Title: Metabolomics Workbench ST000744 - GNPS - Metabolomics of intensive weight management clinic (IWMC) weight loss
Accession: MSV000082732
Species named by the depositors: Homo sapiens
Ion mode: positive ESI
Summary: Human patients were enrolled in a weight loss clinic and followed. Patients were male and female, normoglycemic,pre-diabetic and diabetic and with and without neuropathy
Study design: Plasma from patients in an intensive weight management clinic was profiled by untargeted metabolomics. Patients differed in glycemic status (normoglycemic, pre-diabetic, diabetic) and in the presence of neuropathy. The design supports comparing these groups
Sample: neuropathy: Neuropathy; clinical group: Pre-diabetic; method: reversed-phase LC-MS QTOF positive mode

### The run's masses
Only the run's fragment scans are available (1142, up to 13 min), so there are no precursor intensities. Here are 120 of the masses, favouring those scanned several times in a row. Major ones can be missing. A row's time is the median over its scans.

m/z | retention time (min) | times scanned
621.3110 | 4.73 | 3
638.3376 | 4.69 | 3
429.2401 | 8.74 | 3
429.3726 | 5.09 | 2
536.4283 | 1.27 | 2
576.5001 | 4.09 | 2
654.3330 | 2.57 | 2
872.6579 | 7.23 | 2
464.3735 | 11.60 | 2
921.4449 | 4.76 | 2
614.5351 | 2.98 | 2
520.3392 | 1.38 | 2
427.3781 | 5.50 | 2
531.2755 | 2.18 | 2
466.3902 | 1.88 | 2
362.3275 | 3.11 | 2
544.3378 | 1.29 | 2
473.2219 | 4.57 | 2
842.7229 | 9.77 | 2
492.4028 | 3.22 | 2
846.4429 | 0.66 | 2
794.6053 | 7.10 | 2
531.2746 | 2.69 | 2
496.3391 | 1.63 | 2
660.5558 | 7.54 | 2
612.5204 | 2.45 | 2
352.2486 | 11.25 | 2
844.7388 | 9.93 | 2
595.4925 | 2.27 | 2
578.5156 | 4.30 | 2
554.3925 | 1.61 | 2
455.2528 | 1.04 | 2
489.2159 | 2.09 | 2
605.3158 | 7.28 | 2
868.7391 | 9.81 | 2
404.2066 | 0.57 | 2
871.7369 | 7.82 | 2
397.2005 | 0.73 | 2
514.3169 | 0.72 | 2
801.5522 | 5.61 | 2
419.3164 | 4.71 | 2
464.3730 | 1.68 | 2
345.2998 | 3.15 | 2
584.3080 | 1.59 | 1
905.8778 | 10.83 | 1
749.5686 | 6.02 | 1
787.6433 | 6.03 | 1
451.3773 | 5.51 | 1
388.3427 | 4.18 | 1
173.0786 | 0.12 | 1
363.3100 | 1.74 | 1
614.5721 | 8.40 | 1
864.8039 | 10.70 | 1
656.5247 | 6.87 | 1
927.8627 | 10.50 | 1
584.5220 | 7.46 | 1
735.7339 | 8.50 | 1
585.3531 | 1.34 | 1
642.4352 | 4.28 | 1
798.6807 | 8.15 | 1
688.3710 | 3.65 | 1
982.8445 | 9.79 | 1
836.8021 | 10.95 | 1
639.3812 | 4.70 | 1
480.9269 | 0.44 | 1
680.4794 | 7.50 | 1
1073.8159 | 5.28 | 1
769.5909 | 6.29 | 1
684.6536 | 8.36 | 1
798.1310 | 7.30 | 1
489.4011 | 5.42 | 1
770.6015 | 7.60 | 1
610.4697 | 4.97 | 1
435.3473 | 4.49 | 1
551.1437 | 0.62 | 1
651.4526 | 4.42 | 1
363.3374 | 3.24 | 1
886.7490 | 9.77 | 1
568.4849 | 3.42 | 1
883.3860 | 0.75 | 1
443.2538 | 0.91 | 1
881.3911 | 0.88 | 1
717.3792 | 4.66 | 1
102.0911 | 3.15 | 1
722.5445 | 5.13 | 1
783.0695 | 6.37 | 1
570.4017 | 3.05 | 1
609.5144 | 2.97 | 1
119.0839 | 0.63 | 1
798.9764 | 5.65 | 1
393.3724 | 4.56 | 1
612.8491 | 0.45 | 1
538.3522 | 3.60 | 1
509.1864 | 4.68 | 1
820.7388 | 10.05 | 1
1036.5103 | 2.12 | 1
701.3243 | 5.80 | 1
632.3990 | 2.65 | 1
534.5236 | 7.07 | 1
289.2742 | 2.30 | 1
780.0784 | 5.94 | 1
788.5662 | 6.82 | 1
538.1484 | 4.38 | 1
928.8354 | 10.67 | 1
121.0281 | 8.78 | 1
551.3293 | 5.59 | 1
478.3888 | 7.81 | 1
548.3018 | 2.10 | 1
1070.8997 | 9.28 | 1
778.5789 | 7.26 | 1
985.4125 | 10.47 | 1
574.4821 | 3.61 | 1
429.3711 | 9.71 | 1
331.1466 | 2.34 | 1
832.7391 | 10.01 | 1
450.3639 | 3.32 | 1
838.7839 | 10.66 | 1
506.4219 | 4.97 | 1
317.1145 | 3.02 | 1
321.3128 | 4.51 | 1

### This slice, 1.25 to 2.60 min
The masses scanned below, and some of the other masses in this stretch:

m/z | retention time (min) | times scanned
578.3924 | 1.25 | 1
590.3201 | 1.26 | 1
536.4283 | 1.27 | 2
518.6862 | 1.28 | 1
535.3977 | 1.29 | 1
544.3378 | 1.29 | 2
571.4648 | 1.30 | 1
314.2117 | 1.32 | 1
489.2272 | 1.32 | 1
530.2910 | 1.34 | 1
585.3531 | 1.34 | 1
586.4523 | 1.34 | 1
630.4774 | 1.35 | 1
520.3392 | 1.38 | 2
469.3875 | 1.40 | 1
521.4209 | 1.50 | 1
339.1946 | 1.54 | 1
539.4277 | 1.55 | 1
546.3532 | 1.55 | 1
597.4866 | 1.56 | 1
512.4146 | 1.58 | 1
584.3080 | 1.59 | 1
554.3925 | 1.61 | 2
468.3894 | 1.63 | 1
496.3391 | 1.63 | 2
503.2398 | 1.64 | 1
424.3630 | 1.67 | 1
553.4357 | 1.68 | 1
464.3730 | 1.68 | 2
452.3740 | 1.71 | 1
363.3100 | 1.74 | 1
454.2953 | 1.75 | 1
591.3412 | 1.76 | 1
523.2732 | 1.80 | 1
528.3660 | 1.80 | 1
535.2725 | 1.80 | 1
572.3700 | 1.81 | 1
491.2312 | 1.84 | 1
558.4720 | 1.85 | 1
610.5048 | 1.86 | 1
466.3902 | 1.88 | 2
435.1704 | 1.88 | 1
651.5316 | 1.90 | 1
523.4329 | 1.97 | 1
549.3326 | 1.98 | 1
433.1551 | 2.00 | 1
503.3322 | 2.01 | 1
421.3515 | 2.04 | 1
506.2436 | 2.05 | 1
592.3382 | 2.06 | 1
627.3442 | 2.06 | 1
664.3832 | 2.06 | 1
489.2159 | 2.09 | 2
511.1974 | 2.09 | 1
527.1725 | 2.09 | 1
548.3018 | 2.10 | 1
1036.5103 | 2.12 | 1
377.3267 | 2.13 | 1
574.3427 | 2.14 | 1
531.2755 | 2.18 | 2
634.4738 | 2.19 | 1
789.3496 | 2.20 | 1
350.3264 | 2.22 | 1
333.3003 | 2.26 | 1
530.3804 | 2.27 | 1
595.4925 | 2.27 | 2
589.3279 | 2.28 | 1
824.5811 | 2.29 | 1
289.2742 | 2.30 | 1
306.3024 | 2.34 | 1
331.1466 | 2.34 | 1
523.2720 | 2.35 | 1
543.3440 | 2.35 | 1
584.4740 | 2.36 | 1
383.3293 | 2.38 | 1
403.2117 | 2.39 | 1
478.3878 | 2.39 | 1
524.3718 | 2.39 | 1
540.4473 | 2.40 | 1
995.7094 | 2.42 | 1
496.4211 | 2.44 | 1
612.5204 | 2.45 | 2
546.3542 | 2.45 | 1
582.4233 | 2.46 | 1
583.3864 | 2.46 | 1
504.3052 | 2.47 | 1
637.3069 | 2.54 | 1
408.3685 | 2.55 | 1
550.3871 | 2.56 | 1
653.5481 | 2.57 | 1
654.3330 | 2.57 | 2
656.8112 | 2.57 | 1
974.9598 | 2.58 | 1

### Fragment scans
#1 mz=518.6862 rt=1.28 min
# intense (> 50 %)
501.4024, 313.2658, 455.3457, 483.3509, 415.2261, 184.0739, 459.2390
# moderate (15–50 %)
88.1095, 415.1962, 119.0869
Formula: undetermined. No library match.

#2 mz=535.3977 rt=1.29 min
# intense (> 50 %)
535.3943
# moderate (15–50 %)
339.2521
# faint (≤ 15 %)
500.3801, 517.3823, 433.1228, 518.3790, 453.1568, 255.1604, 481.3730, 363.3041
Best ion formula, uncertain: C30H56NaO6+. This ion alone may not settle the call.
Fragment ions: 535.3943 precursor; 363.3041 C27H39+; 255.1604 C14H23O4+

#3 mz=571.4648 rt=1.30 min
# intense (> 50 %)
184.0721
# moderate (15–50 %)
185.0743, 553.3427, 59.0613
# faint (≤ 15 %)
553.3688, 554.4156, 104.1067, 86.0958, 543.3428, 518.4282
Fragments with one fitting formula: 104.1067 C5H14NO+, 86.0958 C5H12N+, 59.0613 C2H7N2+. Formula: undetermined. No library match.

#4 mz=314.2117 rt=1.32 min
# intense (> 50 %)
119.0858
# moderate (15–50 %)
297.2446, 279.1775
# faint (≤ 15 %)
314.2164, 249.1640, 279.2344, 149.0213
Best ion formula, uncertain: C20H28NO2+. This spectrum alone may not be enough to confirm it.
Fragment ions: 249.1640 C19H21+; 119.0858 C9H11+

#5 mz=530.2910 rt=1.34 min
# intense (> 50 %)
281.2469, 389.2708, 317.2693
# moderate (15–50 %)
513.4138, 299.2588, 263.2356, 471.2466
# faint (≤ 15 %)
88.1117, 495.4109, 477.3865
Best ion formula, uncertain: C26H45NO8P+.
Fragment ions: 389.2708 C24H37O4+; 317.2693 C18H37O4+; 299.2588 C18H35O3+; 281.2469 C18H33O2+; 263.2356 C18H31O+; 88.1117 C5H14N+

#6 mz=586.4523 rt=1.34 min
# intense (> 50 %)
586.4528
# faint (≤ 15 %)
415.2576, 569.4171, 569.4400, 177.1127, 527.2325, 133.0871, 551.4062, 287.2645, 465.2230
Ion formula C29H64NO10+; adduct and structure open. A better scan would help confirm this.

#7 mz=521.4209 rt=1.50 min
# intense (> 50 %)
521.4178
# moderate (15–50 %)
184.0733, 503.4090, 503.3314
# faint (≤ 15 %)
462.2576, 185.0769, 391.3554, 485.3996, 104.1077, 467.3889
Mass differences fit H2O to 503.4090, 2 H2O to 485.3996, 3 H2O to 467.3889. Fragments with one fitting formula: 104.1077 C5H14NO+. Often a marker: 104.1077 (choline); isomers are possible. Formula: undetermined. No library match.

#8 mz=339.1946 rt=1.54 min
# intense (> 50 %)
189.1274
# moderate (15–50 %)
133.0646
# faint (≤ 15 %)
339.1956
Ion formula C22H27O3+; adduct and structure open.
Fragment ions: 339.1956 precursor; 189.1274 C13H17O+; 133.0646 C9H9O+

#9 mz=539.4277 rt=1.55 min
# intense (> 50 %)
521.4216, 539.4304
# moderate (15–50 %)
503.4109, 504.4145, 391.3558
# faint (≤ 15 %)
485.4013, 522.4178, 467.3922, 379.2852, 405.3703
Ion C32H59O6+, likely [M+H]+ of C32H58O6; structure open.
Fragment ions: 539.4304 precursor; 521.4216 C32H57O5+; 503.4109 C32H55O4+; 485.4013 C32H53O3+; 405.3703 C27H49O2+; 391.3558 C26H47O2+; 379.2852 C23H39O4+
Structure candidates for C32H58O6 [M+H]+, most likely first: 13,20-dioxodotriacontanedioic acid, O=C(O)CCCCCCCCCCCC(=O)CCCCCCC(=O)CCCCCCCCCCCC(=O)O (11%); something else (89%)

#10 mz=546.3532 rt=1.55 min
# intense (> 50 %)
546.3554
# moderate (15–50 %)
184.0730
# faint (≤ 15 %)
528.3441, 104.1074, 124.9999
Level 3: LPC 20:3 | C28H52NO7P | [M+H]+. The chain is known only by its carbons and double bonds.
Fragment ions: 546.3554 precursor; 528.3441 C28H51NO6P+; 184.0730 C5H15NO4P+; 124.9999 C2H6O4P+; 104.1074 C5H14NO+

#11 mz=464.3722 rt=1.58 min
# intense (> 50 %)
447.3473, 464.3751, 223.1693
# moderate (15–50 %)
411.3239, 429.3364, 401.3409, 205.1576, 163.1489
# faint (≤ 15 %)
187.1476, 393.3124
Best ion formula, uncertain: C28H50NO4+.
Fragment ions: 464.3751 precursor; 447.3473 C28H47O4+; 429.3364 C28H45O3+; 411.3239 C28H43O2+; 401.3409 C27H45O2+; 393.3124 C28H41O+; 223.1693 C14H23O2+; 205.1576 C14H21O+; 187.1476 C14H19+; 163.1489 C12H19+

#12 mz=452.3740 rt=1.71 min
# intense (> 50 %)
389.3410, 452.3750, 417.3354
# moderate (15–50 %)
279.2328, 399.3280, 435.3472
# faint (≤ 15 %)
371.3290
Ion formula C27H50NO4+; adduct and structure open.
Fragment ions: 452.3750 precursor; 435.3472 C27H47O4+; 417.3354 C27H45O3+; 399.3280 C27H43O2+; 389.3410 C26H45O2+; 371.3290 C26H43O+; 279.2328 C18H31O2+

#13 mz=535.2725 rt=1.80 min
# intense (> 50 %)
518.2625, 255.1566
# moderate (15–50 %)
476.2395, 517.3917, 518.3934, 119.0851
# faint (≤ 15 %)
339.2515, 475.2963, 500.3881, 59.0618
Fragments with one fitting formula: 119.0851 C9H11+. Formula: undetermined. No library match.

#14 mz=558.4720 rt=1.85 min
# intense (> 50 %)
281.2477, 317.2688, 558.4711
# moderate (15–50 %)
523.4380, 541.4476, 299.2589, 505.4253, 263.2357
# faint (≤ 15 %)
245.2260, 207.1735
Best ion formula, uncertain: C32H64NO6+.
Fragment ions: 558.4711 precursor; 541.4476 C32H61O6+; 523.4380 C32H59O5+; 505.4253 C32H57O4+; 317.2688 C18H37O4+; 299.2589 C18H35O3+; 281.2477 C18H33O2+; 263.2357 C18H31O+; 245.2260 C18H29+; 207.1735 C14H23O+

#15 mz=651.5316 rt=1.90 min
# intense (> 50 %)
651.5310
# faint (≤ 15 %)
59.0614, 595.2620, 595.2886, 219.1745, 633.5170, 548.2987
Ion formula C38H71N2O6+; adduct and structure open. This ion alone may not settle the call.
Fragment ions: 651.5310 precursor; 633.5170 C38H69N2O5+; 219.1745 C15H23O+; 59.0614 C2H7N2+

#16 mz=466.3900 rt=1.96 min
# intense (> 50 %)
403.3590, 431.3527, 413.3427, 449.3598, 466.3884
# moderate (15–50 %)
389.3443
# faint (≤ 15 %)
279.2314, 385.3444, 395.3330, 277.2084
Ion formula C28H52NO4+; adduct and structure open.
Fragment ions: 466.3884 precursor; 449.3598 C28H49O4+; 431.3527 C28H47O3+; 413.3427 C28H45O2+; 403.3590 C27H47O2+; 395.3330 C28H43O+; 385.3444 C27H45O+; 279.2314 C18H31O2+

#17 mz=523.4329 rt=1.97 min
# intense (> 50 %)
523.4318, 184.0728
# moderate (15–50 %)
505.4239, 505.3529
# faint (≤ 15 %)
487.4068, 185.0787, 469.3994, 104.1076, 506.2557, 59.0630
Mass differences fit H2O to 505.4239, 3 H2O to 469.3994. Fragments with one fitting formula: 104.1076 C5H14NO+. Often a marker: 104.1076 (choline); isomers are possible. Formula: undetermined. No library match.

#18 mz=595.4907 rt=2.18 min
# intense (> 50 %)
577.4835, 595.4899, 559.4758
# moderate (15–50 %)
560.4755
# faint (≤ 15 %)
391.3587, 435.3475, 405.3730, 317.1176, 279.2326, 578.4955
Ion C36H67O6+, likely [M+H]+ of C36H66O6; structure open.
Fragment ions: 595.4899 precursor; 577.4835 C36H65O5+; 559.4758 C36H63O4+; 435.3475 C27H47O4+; 405.3730 C27H49O2+; 391.3587 C26H47O2+; 279.2326 C18H31O2+

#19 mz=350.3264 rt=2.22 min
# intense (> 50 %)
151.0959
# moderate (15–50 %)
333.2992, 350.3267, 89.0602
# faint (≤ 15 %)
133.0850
[M+NH4]+ of C19H40O4; a weak lead is 2-[2-(2-tridecoxyethoxy)ethoxy]ethanol, CCCCCCCCCCCCCOCCOCCOCCO or something close to it. Likely class: Organooxygen compounds.
Fragment ions: 350.3267 precursor; 333.2992 C19H41O4+; 151.0959 C6H15O4+

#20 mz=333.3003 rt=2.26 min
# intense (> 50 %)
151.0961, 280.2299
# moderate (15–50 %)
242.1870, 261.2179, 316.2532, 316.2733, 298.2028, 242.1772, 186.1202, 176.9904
Appears at about the same time as scan 19, and together they fit one molecule, C19H40O4, as [M+NH4]+ there and [M+H]+ here. So this ion is probably C19H41O4+.

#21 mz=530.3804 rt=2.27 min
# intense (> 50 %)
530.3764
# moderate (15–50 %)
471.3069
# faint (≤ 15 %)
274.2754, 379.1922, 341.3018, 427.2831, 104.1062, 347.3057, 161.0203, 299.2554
Mass differences fit C3H9N to 471.3069. Fragments with one fitting formula: 104.1062 C5H14NO+. Formula: undetermined. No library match.

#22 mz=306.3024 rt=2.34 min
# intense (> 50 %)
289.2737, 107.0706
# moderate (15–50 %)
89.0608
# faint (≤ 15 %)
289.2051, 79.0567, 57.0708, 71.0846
Ion C17H40NO3+, likely [M+NH4]+ of C17H36O3; structure open. Likely class: Organooxygen compounds.
Fragment ions: 289.2737 C17H37O3+; 107.0706 C4H11O3+; 71.0846 C5H11+; 57.0708 C4H9+
Structure candidates for C17H36O3 [M+NH4]+, most likely first: 2-(2-tridecoxyethoxy)ethanol, CCCCCCCCCCCCCOCCOCCO (44%); 2-[2-(11-methyldodecoxy)ethoxy]ethanol, CC(C)CCCCCCCCCCOCCOCCO (3%); something else (53%)

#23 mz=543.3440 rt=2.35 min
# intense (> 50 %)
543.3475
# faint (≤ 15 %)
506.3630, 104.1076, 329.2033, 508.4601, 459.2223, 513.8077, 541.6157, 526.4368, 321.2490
Fragments with one fitting formula: 104.1076 C5H14NO+. Often a marker: 104.1076 (choline); isomers are possible. Formula: undetermined. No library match.

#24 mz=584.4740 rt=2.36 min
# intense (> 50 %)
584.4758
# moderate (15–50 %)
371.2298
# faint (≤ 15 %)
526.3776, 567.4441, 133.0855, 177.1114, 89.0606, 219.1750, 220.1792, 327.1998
[M+NH4]+ of C30H62O9; a weak lead is CCCCCCCCCCCCCCOCCOCCOCCOCCOCCOCCOCCOCCO or something close to it. Likely class: Organooxygen compounds.
Fragment ions: 584.4758 precursor; 567.4441 C30H63O9+; 371.2298 C16H35O9+; 327.1998 C14H31O8+; 219.1750 C15H23O+; 177.1114 C8H17O4+; 133.0855 C6H13O3+; 89.0606 C4H9O2+
Structure candidates for C30H62O9 [M+NH4]+, most likely first: CCCCCCCCCCCCCCOCCOCCOCCOCCOCCOCCOCCOCCO (39%); CCCCCCCCCCCCC(C)OCCOCCOCCOCCOCCOCCOCCOCCO (in silico) (5%); something else (56%)

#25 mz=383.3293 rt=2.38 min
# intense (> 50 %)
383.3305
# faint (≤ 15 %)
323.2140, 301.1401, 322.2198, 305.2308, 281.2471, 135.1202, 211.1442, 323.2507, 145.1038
Best ion formula, uncertain: C27H43O+. This spectrum alone may not be enough to confirm it.

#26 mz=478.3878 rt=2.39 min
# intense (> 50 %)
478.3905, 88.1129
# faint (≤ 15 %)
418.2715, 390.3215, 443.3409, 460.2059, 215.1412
Ion formula C29H52NO4+; adduct and structure open. A better scan would help confirm this.
Fragment ions: 478.3905 precursor; 88.1129 C5H14N+

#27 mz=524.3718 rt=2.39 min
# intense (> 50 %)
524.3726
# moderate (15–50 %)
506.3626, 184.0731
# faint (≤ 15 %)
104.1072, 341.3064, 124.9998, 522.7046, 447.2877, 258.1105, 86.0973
Fragments are those of a lysophosphatidylcholine. Mass fits LPC 18:0, C26H54NO7P, as [M+H]+.
Fragment ions: 524.3726 precursor; 506.3626 C26H53NO6P+; 447.2877 C23H44O6P+; 341.3064 C21H41O3+; 258.1105 C8H21NO6P+; 184.0731 C5H15NO4P+; 124.9998 C2H6O4P+; 104.1072 C5H14NO+; 86.0973 C5H12N+

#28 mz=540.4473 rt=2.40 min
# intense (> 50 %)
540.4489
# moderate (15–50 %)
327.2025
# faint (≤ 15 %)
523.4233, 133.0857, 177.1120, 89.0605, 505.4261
Ion C28H62NO8+, likely [M+NH4]+ of C28H58O8; structure open.
Fragment ions: 540.4489 precursor; 523.4233 C28H59O8+; 327.2025 C14H31O8+
Structure candidates for C28H58O8 [M+NH4]+, most likely first: CCCCCCCCCCCCCCOCCOCCOCCOCCOCCOCCOCCO (26%); CCCCCCCCCCCCC(C)OCCOCCOCCOCCOCCOCCOCCO (in silico) (6%); something else (68%)

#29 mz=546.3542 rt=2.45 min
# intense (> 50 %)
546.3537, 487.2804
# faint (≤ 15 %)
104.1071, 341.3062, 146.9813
Appears at about the same time as scan 27, and together they fit one molecule, C26H54NO7P, as [M+H]+ there and [M+Na]+ here. Lipid LPC 18:0 (C26H54NO7P, [M+Na]+), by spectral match. The spectrum gives chain length, not branching or attachment site. Belongs to lysophosphatidylcholine.
Fragment ions: 546.3537 precursor; 487.2804 C23H45NaO7P+; 341.3062 C21H41O3+; 146.9813 C2H5NaO4P+; 104.1071 C5H14NO+

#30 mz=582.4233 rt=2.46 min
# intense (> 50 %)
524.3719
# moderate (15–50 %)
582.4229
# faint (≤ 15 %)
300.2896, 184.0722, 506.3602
Formula: undetermined. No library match.

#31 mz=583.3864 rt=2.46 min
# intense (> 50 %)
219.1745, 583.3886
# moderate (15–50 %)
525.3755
Best ion formula, uncertain: C33H51N4O5+.
Fragment ions: 583.3886 precursor; 219.1745 C15H23O+
Structure candidates for C33H47N3O5 [M+NH4]+, most likely first: CC(C)(C)c1cc(Cn2c(=O)[nH]c(=O)n(Cc3cc(C(C)(C)C)c(O)c(C(C)(C)C)c3)c2=O)cc(C(C)(C)C)c1O (46%); something else (54%)

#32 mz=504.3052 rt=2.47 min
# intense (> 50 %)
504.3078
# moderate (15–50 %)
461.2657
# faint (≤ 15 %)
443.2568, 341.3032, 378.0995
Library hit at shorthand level: LPE 18:0 | C23H48NO7P | [M+Na]+.
Fragment ions: 504.3078 precursor; 461.2657 C21H43NaO7P+; 341.3032 C21H41O3+

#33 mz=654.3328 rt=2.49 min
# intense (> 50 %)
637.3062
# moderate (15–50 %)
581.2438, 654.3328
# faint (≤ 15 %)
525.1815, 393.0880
Tentatively CC(C)(C)c1ccc(OP2(=O)OCC3(CO2)COP(=O)(Oc2ccc(C(C)(C)C)cc2C(C)(C)C)OC3)c(C(C)(C)C)c1 (C33H50O8P2, [M+NH4]+).
Fragment ions: 654.3328 precursor; 637.3062 C33H51O8P2+; 581.2438 C29H43O8P2+; 525.1815 C25H35O8P2+; 393.0880 C15H23O8P2+
Structure candidates for C33H50O8P2 [M+NH4]+, most likely first: CC(C)(C)c1ccc(OP2(=O)OCC3(CO2)COP(=O)(Oc2ccc(C(C)(C)C)cc2C(C)(C)C)OC3)c(C(C)(C)C)c1 (63%); something else (37%)

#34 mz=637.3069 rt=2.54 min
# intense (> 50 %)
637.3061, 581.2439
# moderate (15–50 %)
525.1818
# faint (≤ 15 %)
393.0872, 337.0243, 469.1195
Elutes with scan 33, and the two masses fit one molecule, C33H50O8P2, as [M+NH4]+ there and [M+H]+ here. So this ion is probably C33H51O8P2+.
Fragment ions: 637.3061 precursor; 581.2439 C29H43O8P2+; 525.1818 C25H35O8P2+; 469.1195 C21H27O8P2+; 393.0872 C15H23O8P2+

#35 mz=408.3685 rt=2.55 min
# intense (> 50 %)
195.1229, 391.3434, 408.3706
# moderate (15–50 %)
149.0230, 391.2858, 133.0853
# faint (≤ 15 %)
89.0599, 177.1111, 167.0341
[M+NH4]+ of C22H46O5; a weak lead is 2-[2-[2-(2-tetradecoxyethoxy)ethoxy]ethoxy]ethanol, CCCCCCCCCCCCCCOCCOCCOCCOCCO or something close to it. Likely class: Organooxygen compounds.
Fragment ions: 408.3706 precursor; 391.3434 C22H47O5+; 195.1229 C8H19O5+

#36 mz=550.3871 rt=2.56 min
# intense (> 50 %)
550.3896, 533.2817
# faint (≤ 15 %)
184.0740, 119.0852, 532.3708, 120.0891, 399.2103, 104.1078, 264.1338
Ion formula C28H57NO7P+; adduct and structure open.

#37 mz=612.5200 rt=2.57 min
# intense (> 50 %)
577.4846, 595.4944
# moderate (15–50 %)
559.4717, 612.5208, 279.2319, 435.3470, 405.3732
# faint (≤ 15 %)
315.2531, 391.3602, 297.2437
Ion C36H70NO6+, likely [M+NH4]+ of C36H66O6; structure open.
Fragment ions: 612.5208 precursor; 595.4944 C36H67O6+; 577.4846 C36H65O5+; 559.4717 C36H63O4+; 405.3732 C27H49O2+; 315.2531 C18H35O4+; 297.2437 C18H33O3+; 279.2319 C18H31O2+

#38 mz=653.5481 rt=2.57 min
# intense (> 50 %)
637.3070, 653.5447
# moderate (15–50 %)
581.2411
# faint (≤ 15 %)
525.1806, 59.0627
Ion formula C38H73N2O6+; adduct and structure open. This ion alone may not settle the call. Some main peaks are unassigned, so the spectrum may be mixed.

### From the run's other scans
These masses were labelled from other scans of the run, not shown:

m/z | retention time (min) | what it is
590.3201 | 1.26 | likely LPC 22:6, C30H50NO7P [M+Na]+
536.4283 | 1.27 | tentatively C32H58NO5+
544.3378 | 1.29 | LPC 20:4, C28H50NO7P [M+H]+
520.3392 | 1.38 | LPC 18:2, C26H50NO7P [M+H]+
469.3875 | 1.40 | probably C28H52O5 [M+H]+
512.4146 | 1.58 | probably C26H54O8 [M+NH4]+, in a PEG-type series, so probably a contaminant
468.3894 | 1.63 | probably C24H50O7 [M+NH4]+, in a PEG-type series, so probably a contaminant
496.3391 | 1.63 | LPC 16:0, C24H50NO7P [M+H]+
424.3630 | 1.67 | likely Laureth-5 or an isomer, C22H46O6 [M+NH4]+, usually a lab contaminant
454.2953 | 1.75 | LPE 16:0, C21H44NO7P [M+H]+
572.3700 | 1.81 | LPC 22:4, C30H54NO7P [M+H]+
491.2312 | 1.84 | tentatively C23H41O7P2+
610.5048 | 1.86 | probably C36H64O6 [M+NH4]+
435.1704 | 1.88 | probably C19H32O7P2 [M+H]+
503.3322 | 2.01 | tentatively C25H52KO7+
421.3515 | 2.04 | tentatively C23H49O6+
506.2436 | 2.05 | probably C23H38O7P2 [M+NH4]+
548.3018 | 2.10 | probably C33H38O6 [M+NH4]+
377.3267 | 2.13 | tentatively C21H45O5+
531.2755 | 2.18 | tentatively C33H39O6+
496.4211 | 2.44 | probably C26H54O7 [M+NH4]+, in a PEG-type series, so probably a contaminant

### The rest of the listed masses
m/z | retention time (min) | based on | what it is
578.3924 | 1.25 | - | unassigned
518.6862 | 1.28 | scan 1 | unassigned
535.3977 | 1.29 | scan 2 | tentatively C30H56NaO6+
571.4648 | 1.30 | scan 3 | unassigned
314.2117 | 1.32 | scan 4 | tentatively C20H28NO2+
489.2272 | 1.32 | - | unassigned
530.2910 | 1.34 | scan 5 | tentatively C26H45NO8P+
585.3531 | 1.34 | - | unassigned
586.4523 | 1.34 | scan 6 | probably C29H64NO10+
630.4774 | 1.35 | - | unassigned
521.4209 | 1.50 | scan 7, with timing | probably [M+H-H2O]+ of the molecule that gives 539.4277 (C32H58O6)
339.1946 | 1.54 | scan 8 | C22H27O3+
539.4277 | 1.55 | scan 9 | probably C32H58O6 [M+H]+
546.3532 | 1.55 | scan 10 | LPC 20:3, C28H52NO7P [M+H]+
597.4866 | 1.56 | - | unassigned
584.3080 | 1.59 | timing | probably [M+K]+ of the molecule that gives 546.3532 (LPC 20:3)
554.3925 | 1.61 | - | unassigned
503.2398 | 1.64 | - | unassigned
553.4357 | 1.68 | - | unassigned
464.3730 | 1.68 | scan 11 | tentatively C28H50NO4+
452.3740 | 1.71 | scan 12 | C27H50NO4+
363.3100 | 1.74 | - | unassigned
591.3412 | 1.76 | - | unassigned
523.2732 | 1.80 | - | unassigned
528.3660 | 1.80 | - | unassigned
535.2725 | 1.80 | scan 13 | unassigned
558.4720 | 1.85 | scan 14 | tentatively C32H64NO6+
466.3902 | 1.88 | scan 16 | C28H52NO4+
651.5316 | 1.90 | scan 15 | probably C38H71N2O6+
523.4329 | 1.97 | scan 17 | unassigned
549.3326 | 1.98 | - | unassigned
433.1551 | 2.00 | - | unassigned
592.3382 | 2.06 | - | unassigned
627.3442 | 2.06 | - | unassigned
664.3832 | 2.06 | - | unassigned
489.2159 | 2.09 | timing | probably [M+H]+ of the molecule that gives 506.2436 (C23H38O7P2)
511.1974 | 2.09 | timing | probably [M+Na]+ of the molecule that gives 506.2436 (C23H38O7P2)
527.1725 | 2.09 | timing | probably [M+K]+ of the molecule that gives 506.2436 (C23H38O7P2)
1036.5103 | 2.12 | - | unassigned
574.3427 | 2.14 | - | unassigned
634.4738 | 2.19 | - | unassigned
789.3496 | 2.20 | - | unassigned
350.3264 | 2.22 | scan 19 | tentatively 2-[2-(2-tridecoxyethoxy)ethoxy]ethanol or an isomer, C19H40O4 [M+NH4]+, usually a lab contaminant
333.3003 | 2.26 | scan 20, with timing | probably [M+H]+ of the molecule that gives 350.3264 (tentatively 2-[2-(2-tridecoxyethoxy)ethoxy]ethanol or an isomer), usually a lab contaminant
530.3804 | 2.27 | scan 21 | unassigned
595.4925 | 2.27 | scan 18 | probably C36H66O6 [M+H]+
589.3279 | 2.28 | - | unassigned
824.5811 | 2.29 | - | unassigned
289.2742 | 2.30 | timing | probably [M+H]+ of the molecule that gives 306.3024 (C17H36O3), in a PEG-type series, so probably a contaminant
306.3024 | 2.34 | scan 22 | probably C17H36O3 [M+NH4]+, in a PEG-type series, so probably a contaminant
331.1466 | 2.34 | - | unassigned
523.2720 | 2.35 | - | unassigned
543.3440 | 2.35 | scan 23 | unassigned
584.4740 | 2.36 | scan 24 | tentatively CCCCCCCCCCCCCCOCCOCCOCCOCCOCCOCCOCCOCCO or an isomer, C30H62O9 [M+NH4]+, usually a lab contaminant
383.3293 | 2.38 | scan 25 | tentatively C27H43O+
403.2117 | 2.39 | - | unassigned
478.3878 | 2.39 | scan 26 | probably C29H52NO4+
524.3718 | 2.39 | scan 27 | LPC 18:0, C26H54NO7P [M+H]+
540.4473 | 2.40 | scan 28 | probably C28H58O8 [M+NH4]+, in a PEG-type series, so probably a contaminant
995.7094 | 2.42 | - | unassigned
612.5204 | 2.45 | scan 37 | probably C36H66O6 [M+NH4]+
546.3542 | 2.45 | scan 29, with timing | probably [M+Na]+ of the molecule that gives 524.3718 (LPC 18:0)
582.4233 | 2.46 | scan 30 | unassigned
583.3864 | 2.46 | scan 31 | tentatively C33H51N4O5+
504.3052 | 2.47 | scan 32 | putatively LPE 18:0, C23H48NO7P [M+Na]+
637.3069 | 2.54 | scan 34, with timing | probably [M+H]+ of the molecule that gives 654.3330 (C33H50O8P2), usually a lab contaminant
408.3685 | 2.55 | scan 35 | tentatively 2-[2-[2-(2-tetradecoxyethoxy)ethoxy]ethoxy]ethanol or an isomer, C22H46O5 [M+NH4]+, usually a lab contaminant
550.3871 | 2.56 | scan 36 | probably C28H57NO7P+
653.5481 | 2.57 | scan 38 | probably C38H73N2O6+ (the spectrum may be mixed)
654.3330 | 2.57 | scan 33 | tentatively CC(C)(C)c1ccc(OP2(=O)OCC3(CO2)COP(=O)(Oc2ccc(C(C)(C)C)cc2C(C)(C)C)OC3)c(C(C)(C)C)c1, C33H50O8P2 [M+NH4]+, usually a lab contaminant
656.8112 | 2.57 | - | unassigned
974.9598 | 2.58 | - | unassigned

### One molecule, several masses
- At 1.55 min, 2 masses probably come from one molecule, C32H58O6: 539.4277 [M+H]+ and 521.4209 [M+H-H2O]+.
- At 1.55 min, 2 masses probably come from one molecule, LPC 20:3 (C28H52NO7P): 546.3532 [M+H]+ and 584.3080 [M+K]+.
- At 2.05 min, 4 masses probably come from one molecule, C23H38O7P2: 506.2436 [M+NH4]+, 489.2159 [M+H]+, 511.1974 [M+Na]+ and 527.1725 [M+K]+.
- At 2.22 min, 2 masses probably come from one molecule, tentatively 2-[2-(2-tridecoxyethoxy)ethoxy]ethanol or an isomer (C19H40O4), usually a lab contaminant: 350.3264 [M+NH4]+ and 333.3003 [M+H]+.
- At 2.34 min, 2 masses probably come from one molecule, C17H36O3, in a PEG-type series, so probably a contaminant: 306.3024 [M+NH4]+ and 289.2742 [M+H]+.
- At 2.39 min, 2 masses probably come from one molecule, LPC 18:0 (C26H54NO7P): 524.3718 [M+H]+ and 546.3542 [M+Na]+.
- At 2.57 min, 2 masses probably come from one molecule, tentatively CC(C)(C)c1ccc(OP2(=O)OCC3(CO2)COP(=O)(Oc2ccc(C(C)(C)C)cc2C(C)(C)C)OC3)c(C(C)(C)C)c1 (C33H50O8P2), usually a lab contaminant: 654.3330 [M+NH4]+ and 637.3069 [M+H]+.